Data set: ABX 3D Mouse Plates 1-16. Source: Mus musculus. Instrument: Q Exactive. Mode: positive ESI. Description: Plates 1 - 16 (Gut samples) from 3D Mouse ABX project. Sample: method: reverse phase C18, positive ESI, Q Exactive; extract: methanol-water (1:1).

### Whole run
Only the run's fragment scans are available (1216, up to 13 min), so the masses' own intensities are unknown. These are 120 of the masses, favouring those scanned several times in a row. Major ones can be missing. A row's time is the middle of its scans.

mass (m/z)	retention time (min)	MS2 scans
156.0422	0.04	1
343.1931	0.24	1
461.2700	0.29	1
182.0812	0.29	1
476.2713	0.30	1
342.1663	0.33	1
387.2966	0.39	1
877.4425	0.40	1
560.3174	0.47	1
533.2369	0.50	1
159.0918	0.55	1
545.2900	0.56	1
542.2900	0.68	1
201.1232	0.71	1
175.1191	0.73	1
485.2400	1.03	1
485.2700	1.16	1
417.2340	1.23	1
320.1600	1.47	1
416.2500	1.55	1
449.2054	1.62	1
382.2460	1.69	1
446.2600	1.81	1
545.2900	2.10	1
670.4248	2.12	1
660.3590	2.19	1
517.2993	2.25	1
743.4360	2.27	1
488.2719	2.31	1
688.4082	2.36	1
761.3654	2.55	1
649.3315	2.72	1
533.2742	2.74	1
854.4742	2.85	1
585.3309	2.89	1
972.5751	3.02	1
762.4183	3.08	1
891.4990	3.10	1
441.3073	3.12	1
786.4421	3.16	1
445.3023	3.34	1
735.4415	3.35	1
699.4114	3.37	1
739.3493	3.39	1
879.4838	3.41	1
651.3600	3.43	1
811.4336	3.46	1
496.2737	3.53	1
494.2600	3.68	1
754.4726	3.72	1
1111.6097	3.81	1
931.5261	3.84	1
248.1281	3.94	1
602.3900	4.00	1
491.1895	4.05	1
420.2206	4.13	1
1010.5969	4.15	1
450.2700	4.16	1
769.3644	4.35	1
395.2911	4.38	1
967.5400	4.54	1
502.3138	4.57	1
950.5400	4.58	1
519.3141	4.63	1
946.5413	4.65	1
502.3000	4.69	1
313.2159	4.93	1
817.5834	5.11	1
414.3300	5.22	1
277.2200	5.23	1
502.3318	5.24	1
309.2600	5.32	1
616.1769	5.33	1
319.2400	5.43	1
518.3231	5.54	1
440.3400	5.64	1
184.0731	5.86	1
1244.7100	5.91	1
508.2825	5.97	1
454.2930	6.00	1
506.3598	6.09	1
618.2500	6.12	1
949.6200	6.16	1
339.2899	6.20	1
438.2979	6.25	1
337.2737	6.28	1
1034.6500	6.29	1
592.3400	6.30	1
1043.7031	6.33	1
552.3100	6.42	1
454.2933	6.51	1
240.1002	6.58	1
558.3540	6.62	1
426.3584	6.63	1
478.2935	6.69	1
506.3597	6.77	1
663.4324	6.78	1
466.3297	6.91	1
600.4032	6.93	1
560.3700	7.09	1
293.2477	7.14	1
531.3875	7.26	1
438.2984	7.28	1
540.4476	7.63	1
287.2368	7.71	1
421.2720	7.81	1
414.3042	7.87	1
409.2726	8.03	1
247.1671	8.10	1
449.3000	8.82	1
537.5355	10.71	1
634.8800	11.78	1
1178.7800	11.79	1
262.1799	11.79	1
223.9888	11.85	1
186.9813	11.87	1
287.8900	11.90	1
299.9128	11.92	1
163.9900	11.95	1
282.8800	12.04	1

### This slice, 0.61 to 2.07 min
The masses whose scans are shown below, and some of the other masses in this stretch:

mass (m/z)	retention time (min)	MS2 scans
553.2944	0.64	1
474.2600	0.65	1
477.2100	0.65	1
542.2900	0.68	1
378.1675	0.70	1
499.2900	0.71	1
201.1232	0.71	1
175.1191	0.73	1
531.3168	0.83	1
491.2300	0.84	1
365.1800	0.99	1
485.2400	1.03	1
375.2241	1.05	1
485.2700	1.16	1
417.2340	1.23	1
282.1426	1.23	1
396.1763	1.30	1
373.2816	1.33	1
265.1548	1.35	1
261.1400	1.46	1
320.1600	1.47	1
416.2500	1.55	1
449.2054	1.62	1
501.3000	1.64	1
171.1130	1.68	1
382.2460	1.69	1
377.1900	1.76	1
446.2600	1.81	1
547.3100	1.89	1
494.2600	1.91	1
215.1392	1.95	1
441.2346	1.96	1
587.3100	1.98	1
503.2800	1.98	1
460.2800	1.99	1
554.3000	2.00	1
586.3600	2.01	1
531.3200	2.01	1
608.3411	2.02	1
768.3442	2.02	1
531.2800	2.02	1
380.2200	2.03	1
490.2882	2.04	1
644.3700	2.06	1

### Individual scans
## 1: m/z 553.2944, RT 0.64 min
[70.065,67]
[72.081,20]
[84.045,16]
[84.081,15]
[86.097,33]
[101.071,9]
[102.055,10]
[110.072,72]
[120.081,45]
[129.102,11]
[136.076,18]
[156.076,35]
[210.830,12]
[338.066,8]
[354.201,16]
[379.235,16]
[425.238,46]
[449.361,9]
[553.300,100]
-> Fragments with one fitting formula: 156.076 C6H10N3O2+, 136.076 C8H10NO+, 120.081 C8H10N+, 102.055 C4H8NO2+, 101.071 C4H9N2O+, 86.097 C5H12N+, 84.081 C5H10N+, 84.045 C4H6NO+, 72.081 C4H10N+, 70.065 C4H8N+. Possible markers: 136.076 (tyrosine immonium), 120.081 (phenylalanine immonium), 86.097 (leucine or isoleucine immonium).

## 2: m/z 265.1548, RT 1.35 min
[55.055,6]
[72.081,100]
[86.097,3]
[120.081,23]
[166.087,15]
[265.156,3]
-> [M+H]+ of Valylphenylalanine (C14H20N2O3); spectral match. CC(C)C(N)C(=O)NC(Cc1ccccc1)C(=O)O.
Peak assignments: 265.156: precursor | 166.087: C9H12NO2+ (*NC(Cc1ccccc1)C(=O)O) | 120.081: C8H10N+ phenylalanine immonium | 86.097: C5H12N+ | 72.081: C4H10N+ valine immonium | 55.055: C4H7+

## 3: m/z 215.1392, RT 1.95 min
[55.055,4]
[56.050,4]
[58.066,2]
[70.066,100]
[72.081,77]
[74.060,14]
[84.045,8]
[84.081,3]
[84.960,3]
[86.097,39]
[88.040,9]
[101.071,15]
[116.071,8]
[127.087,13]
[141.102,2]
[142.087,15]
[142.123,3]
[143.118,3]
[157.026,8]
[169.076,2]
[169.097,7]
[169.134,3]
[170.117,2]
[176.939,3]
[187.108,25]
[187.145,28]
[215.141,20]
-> Ion C10H19N2O3+, likely [M+H]+ of C10H18N2O3; structure open. Confidence 0.85.
Peak assignments: 215.141: precursor | 187.145: C9H19N2O2+ (CO lost) | 187.108: C8H15N2O3+ (C2H4 lost) | 169.097: C8H13N2O2+ (C2H6O lost) | 142.087: C7H12NO2+ (C3H7NO lost) | 127.087: C6H11N2O+ (C4H8O2 lost) | 116.071: C5H10NO2+ (C5H9NO lost) | 101.071: C4H9N2O+ | 88.040: C3H6NO2+ | 86.097: C5H12N+ | 84.045: C4H6NO+ | 74.060: C3H8NO+ | 72.081: C4H10N+ | 70.066: C4H8N+ | 56.050: C3H6N+
Structure candidates for C10H18N2O3 [M+H]+, most likely first: CC(C)CC1NC(=O)C(C(C)O)NC1=O: 0.12 | 3-butan-2-yl-6-(1-hydroxyethyl)piperazine-2,5-dione, CCC(C)C1NC(=O)C(C(C)O)NC1=O (in silico): 0.05 | something else: 0.83

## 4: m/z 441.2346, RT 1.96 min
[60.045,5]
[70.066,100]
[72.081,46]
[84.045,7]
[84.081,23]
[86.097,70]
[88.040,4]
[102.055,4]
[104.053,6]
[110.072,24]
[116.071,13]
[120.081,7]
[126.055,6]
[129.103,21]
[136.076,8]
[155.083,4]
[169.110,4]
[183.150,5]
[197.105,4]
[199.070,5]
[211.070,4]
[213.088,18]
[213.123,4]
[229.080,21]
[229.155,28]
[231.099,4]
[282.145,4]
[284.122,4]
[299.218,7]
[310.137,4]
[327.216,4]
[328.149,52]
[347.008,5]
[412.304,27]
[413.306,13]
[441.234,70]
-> Ion formula probably C18H34N4NaO7+. Confidence 0.51.
Peak assignments: 441.234: precursor | 328.149: C12H23N3NaO6+ | 284.122: C10H19N3NaO5+ | 229.155: C11H21N2O3+ | 229.080: C7H14N2NaO5+ | 213.088: C9H13N2O4+ | 211.070: C7H12N2NaO4+ | 199.070: C6H12N2NaO4+ | 183.150: C10H19N2O+ | 136.076: C8H10NO+ | 126.055: C6H8NO2+ | 120.081: C8H10N+ | 116.071: C5H10NO2+ | 110.072: C5H8N3+ | 102.055: C4H8NO2+ | 86.097: C5H12N+ | 84.081: C5H10N+ | 84.045: C4H6NO+ | 72.081: C4H10N+ | 70.066: C4H8N+ | 60.045: C2H6NO+

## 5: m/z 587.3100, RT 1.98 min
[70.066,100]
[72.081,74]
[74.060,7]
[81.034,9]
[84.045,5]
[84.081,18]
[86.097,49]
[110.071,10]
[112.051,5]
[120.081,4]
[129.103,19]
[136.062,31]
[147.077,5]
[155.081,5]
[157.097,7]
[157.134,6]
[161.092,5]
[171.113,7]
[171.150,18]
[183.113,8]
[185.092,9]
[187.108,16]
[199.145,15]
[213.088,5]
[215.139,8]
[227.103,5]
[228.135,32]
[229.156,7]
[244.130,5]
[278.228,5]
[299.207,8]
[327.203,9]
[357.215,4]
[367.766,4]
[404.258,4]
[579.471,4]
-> Fragments with one fitting formula: 171.150 C9H19N2O+, 161.092 C6H13N2O3+, 157.134 C8H17N2O+, 147.077 C5H11N2O3+, 136.062 C5H6N5+, 110.071 C5H8N3+, 86.097 C5H12N+, 84.081 C5H10N+, 81.034 C5H5O+, 74.060 C3H8NO+, 72.081 C4H10N+, 70.066 C4H8N+. Possible markers: 136.062 (protonated adenine), 86.097 (leucine or isoleucine immonium), 84.081 (lysine or pipecolate immonium).

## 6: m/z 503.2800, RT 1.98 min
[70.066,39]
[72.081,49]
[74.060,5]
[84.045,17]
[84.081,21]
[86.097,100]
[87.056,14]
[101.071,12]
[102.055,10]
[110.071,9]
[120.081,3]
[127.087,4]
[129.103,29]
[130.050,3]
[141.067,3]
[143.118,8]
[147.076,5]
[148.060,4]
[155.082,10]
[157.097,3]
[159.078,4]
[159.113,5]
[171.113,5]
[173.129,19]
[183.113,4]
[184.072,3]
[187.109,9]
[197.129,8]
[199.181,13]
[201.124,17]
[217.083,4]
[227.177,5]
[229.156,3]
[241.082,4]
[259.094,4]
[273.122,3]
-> Ion formula probably C21H39N6O8+. A better scan would help confirm this. Confidence 0.79.
Peak assignments: 201.124: C9H17N2O3+ | 199.181: C11H23N2O+ | 197.129: C10H17N2O2+ | 187.109: C8H15N2O3+ | 183.113: C9H15N2O2+ | 173.129: C8H17N2O2+ | 171.113: C8H15N2O2+ | 159.113: C7H15N2O2+ | 155.082: C7H11N2O2+ | 147.076: C5H11N2O3+ | 143.118: C7H15N2O+ | 110.071: C5H8N3+ | 102.055: C4H8NO2+ | 101.071: C4H9N2O+ | 87.056: C3H7N2O+ | 86.097: C5H12N+ | 84.081: C5H10N+ | 84.045: C4H6NO+ | 74.060: C3H8NO+ | 72.081: C4H10N+ | 70.066: C4H8N+

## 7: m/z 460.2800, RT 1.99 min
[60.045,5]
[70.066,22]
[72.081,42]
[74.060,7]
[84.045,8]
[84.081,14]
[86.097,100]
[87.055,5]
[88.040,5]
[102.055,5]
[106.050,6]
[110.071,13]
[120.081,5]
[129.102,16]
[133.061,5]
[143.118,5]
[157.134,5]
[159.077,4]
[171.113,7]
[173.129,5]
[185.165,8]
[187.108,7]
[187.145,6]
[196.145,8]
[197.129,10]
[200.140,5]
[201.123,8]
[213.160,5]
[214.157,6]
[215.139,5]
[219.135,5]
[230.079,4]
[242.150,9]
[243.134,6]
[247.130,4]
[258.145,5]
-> Fragments with one fitting formula: 143.118 C7H15N2O+, 120.081 C8H10N+, 110.071 C5H8N3+, 106.050 C3H8NO3+, 87.055 C3H7N2O+, 86.097 C5H12N+, 84.081 C5H10N+, 84.045 C4H6NO+, 74.060 C3H8NO+, 72.081 C4H10N+, 70.066 C4H8N+. Possible markers: 86.097 (leucine or isoleucine immonium), 70.066 (proline immonium). Ranked ion formulas (unconfirmed): C25H38N3O5+ 0.12.

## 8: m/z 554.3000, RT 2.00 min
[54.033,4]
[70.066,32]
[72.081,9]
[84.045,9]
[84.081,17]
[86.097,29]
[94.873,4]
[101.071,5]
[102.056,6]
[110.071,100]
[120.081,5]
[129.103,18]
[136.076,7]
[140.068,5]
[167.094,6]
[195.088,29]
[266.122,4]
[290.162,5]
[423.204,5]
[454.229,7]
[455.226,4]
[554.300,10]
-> Fragments with one fitting formula: 136.076 C8H10NO+, 120.081 C8H10N+, 110.071 C5H8N3+, 102.056 C4H8NO2+, 86.097 C5H12N+, 84.081 C5H10N+, 84.045 C4H6NO+, 72.081 C4H10N+, 70.066 C4H8N+. Possible markers: 110.071 (histidine immonium), 86.097 (leucine or isoleucine immonium), 84.081 (lysine or pipecolate immonium).

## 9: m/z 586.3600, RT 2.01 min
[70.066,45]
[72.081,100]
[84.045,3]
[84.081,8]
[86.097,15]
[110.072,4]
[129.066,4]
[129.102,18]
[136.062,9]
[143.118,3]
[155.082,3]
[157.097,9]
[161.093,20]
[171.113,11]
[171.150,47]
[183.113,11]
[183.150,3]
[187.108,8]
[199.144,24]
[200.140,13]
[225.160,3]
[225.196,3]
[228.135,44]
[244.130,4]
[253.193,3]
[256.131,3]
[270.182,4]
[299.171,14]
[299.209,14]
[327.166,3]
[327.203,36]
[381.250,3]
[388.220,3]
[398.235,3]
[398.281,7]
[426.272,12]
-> Ion C26H48N7O8+, likely [M+H]+ of C26H47N7O8; structure open. Confidence 0.70.
Peak assignments: 426.272: C20H36N5O5+ | 398.281: C24H36N3O2+ | 299.209: C14H27N4O3+ | 228.135: C10H18N3O3+ | 200.140: C9H18N3O2+ | 199.144: C10H19N2O2+ | 187.108: C8H15N2O3+ | 183.113: C9H15N2O2+ | 171.150: C9H19N2O+ | 171.113: C8H15N2O2+ | 161.093: C6H13N2O3+ | 157.097: C7H13N2O2+ | 136.062: C5H6N5+ | 129.066: C5H9N2O2+ | 110.072: C5H8N3+ | 86.097: C5H12N+ | 84.081: C5H10N+ | 72.081: C4H10N+ | 70.066: C4H8N+

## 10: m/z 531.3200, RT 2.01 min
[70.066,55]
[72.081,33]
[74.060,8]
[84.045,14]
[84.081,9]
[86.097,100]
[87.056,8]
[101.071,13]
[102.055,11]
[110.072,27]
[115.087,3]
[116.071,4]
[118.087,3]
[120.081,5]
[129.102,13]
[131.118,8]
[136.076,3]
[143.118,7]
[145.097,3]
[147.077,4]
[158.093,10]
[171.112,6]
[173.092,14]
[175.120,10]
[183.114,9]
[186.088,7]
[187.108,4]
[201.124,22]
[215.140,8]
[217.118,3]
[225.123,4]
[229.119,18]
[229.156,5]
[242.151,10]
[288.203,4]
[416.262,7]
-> Fragments with one fitting formula: 173.092 C7H13N2O3+, 158.093 C6H12N3O2+, 131.118 C6H15N2O+, 102.055 C4H8NO2+, 101.071 C4H9N2O+, 87.056 C3H7N2O+, 86.097 C5H12N+, 84.081 C5H10N+, 84.045 C4H6NO+, 74.060 C3H8NO+, 72.081 C4H10N+, 70.066 C4H8N+. Possible markers: 86.097 (leucine or isoleucine immonium), 70.066 (proline immonium).

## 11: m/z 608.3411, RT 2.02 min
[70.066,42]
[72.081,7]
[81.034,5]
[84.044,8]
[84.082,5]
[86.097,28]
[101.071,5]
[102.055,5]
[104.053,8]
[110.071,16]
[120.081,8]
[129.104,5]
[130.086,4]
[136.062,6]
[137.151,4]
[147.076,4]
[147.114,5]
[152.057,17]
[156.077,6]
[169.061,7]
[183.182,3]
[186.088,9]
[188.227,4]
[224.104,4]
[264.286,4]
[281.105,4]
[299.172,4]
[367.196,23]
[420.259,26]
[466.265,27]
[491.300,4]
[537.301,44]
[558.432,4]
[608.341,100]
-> Comes out with scan 9, and together they fit one molecule, C26H47N7O8, as [M+H]+ there and [M+Na]+ here. So this ion is probably C26H47N7NaO8+.
Peak assignments: 608.341: precursor | 537.301: C23H42N6NaO7+ (C3H5NO lost) | 491.300: C24H39N6O5+ | 186.088: C7H12N3O3+ | 169.061: C7H9N2O3+ | 156.077: C6H10N3O2+ | 152.057: C5H6N5O+ | 147.114: C6H15N2O2+ | 147.076: C5H11N2O3+ | 136.062: C5H6N5+ | 130.086: C6H12NO2+ | 120.081: C8H10N+ | 110.071: C5H8N3+ | 102.055: C4H8NO2+ | 101.071: C4H9N2O+ | 86.097: C5H12N+ | 84.082: C5H10N+ | 84.044: C4H6NO+ | 81.034: C5H5O+ | 72.081: C4H10N+ | 70.066: C4H8N+

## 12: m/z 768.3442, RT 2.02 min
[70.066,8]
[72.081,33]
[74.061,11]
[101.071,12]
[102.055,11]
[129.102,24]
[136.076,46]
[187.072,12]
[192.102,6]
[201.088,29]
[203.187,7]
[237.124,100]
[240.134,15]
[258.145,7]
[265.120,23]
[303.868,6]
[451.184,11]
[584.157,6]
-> Ion C33H50N7O14+, likely [M+H]+ of C33H49N7O14; structure open. Confidence 0.86. Class: Polypeptides.
Peak assignments: 584.157: C21H26N7O13+ | 451.184: C20H27N4O8+ | 258.145: C11H20N3O4+ | 240.134: C11H18N3O3+ | 237.124: C12H17N2O3+ | 203.187: C9H23N4O+ | 201.088: C8H13N2O4+ | 192.102: C11H14NO2+ | 187.072: C7H11N2O4+ | 136.076: C8H10NO+ | 102.055: C4H8NO2+ | 101.071: C4H9N2O+ | 74.061: C3H8NO+ | 72.081: C4H10N+ | 70.066: C4H8N+
Structure candidates for C33H49N7O14 [M+H]+, most likely first: CC(NC(=O)C(CCC(=O)O)NC(=O)C(NC(=O)CNC(=O)C(CCC(=O)O)NC(=O)C(Cc1ccc(O)cc1)NC(=O)C(N)C(C)O)C(C)C)C(=O)O (in silico): 0.17 | something else: 0.83

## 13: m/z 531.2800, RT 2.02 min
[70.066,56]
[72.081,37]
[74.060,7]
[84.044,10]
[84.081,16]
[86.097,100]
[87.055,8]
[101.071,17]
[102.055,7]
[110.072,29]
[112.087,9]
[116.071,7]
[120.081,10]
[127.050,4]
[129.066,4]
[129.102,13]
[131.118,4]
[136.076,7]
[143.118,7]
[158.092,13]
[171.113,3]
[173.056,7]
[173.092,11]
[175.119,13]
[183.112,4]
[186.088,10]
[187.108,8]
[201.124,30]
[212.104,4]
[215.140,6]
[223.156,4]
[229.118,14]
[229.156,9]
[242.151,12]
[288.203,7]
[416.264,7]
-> Ion formula probably C22H39N6O9+. A better scan would help confirm this. Confidence 0.57.
Peak assignments: 288.203: C12H26N5O3+ | 242.151: C11H20N3O3+ | 229.156: C11H21N2O3+ | 229.118: C10H17N2O4+ | 215.140: C10H19N2O3+ | 201.124: C9H17N2O3+ | 187.108: C8H15N2O3+ | 186.088: C7H12N3O3+ | 175.119: C6H15N4O2+ | 173.092: C7H13N2O3+ | 173.056: C6H9N2O4+ | 158.092: C6H12N3O2+ | 143.118: C7H15N2O+ | 136.076: C8H10NO+ | 127.050: C5H7N2O2+ | 120.081: C8H10N+ | 116.071: C5H10NO2+ | 112.087: C5H10N3+ | 110.072: C5H8N3+ | 102.055: C4H8NO2+ | 101.071: C4H9N2O+ | 87.055: C3H7N2O+ | 86.097: C5H12N+ | 84.081: C5H10N+ | 84.044: C4H6NO+ | 74.060: C3H8NO+ | 72.081: C4H10N+ | 70.066: C4H8N+

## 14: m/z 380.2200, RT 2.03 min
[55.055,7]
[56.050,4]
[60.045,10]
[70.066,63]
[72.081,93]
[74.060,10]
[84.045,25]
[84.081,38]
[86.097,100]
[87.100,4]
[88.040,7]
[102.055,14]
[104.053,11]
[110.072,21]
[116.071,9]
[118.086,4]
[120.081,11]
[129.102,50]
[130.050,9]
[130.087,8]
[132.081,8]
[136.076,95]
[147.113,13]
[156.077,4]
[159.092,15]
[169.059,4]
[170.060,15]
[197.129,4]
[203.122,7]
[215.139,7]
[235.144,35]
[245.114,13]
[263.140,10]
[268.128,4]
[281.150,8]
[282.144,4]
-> Ion formula probably C19H30N3O5+. A better scan would help confirm this. Confidence 0.71.
Peak assignments: 281.150: C14H21N2O4+ (C5H9NO lost) | 263.140: C14H19N2O3+ | 245.114: C10H17N2O5+ | 235.144: C13H19N2O2+ | 215.139: C10H19N2O3+ | 170.060: C11H8NO+ | 159.092: C10H11N2+ | 147.113: C6H15N2O2+ | 136.076: C8H10NO+ | 132.081: C9H10N+ | 130.087: C6H12NO2+ | 130.050: C5H8NO3+ | 120.081: C8H10N+ | 118.086: C5H12NO2+ | 116.071: C5H10NO2+ | 110.072: C5H8N3+ | 102.055: C4H8NO2+ | 88.040: C3H6NO2+ | 86.097: C5H12N+ | 84.081: C5H10N+ | 84.045: C4H6NO+ | 74.060: C3H8NO+ | 72.081: C4H10N+ | 70.066: C4H8N+ | 60.045: C2H6NO+ | 56.050: C3H6N+ | 55.055: C4H7+
Structure candidates for C19H29N3O5 [M+H]+, most likely first: Val-Val-Tyr, CC(C)C(N)C(=O)NC(C(=O)NC(Cc1ccc(O)cc1)C(=O)O)C(C)C: 0.35 | something else: 0.65

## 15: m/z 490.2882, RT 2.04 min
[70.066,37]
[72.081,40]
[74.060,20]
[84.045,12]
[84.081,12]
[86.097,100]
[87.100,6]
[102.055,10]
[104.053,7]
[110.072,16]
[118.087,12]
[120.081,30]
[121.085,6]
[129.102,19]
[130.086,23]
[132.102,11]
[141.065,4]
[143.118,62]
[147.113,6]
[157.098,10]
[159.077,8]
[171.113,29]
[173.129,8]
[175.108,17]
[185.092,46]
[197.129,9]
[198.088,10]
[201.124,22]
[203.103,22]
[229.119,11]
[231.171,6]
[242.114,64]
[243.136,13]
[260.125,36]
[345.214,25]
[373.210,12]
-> Ion C21H40N5O8+, likely [M+H]+ of C21H39N5O8; structure open. Confidence 0.89.
Peak assignments: 373.210: C16H29N4O6+ | 345.214: C15H29N4O5+ | 260.125: C10H18N3O5+ | 243.136: C14H17N3O+• | 242.114: C10H16N3O4+ | 231.171: C11H23N2O3+ | 229.119: C10H17N2O4+ | 203.103: C8H15N2O4+ | 201.124: C9H17N2O3+ | 198.088: C8H12N3O3+ | 197.129: C10H17N2O2+ | 185.092: C8H13N2O3+ | 175.108: C7H15N2O3+ | 173.129: C8H17N2O2+ | 171.113: C8H15N2O2+ | 159.077: C6H11N2O3+ | 157.098: C7H13N2O2+ | 147.113: C6H15N2O2+ | 143.118: C7H15N2O+ | 132.102: C6H14NO2+ | 130.086: C6H12NO2+ | 120.081: C8H10N+ | 118.087: C5H12NO2+ | 110.072: C5H8N3+ | 102.055: C4H8NO2+ | 86.097: C5H12N+ | 84.081: C5H10N+ | 84.045: C4H6NO+ | 74.060: C3H8NO+ | 72.081: C4H10N+ | 70.066: C4H8N+

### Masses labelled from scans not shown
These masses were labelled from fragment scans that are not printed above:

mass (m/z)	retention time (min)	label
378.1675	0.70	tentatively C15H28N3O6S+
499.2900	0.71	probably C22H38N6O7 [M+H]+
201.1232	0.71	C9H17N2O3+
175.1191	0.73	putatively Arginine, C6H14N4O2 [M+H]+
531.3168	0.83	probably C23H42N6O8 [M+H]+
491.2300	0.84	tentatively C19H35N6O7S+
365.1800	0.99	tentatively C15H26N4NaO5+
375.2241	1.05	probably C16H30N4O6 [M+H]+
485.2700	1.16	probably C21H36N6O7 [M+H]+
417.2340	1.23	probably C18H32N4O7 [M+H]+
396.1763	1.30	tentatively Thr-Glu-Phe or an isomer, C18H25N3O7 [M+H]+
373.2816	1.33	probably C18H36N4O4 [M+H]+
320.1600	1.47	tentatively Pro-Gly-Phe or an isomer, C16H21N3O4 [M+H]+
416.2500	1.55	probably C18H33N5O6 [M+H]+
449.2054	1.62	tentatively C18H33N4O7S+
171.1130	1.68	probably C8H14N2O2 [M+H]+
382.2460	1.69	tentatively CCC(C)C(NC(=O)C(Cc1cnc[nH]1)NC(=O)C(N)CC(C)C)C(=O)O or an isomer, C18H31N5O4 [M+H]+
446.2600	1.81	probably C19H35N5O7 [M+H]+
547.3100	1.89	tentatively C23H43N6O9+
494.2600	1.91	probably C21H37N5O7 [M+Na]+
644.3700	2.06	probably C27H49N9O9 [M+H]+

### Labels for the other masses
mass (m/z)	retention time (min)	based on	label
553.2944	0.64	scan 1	unknown
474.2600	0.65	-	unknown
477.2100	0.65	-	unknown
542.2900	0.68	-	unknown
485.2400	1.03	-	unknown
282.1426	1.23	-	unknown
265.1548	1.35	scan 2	putatively Valylphenylalanine, C14H20N2O3 [M+H]+
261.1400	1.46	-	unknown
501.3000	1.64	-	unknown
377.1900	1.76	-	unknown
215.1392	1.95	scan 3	probably C10H18N2O3 [M+H]+
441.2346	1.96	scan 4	tentatively C18H34N4NaO7+
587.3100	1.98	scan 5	unknown
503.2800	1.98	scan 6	tentatively C21H39N6O8+
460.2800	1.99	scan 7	unknown
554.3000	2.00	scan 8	unknown
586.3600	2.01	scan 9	probably C26H47N7O8 [M+H]+
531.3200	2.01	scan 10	unknown
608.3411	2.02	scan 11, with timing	probably [M+Na]+ of the molecule that gives 586.3600 (C26H47N7O8)
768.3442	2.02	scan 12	probably C33H49N7O14 [M+H]+
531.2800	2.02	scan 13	tentatively C22H39N6O9+
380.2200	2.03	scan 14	tentatively C19H30N3O5+
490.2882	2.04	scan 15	probably C21H39N5O8 [M+H]+

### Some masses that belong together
- At 2.01 min, 2 masses probably come from one molecule, C26H47N7O8: 586.3600 [M+H]+ and 608.3411 [M+Na]+.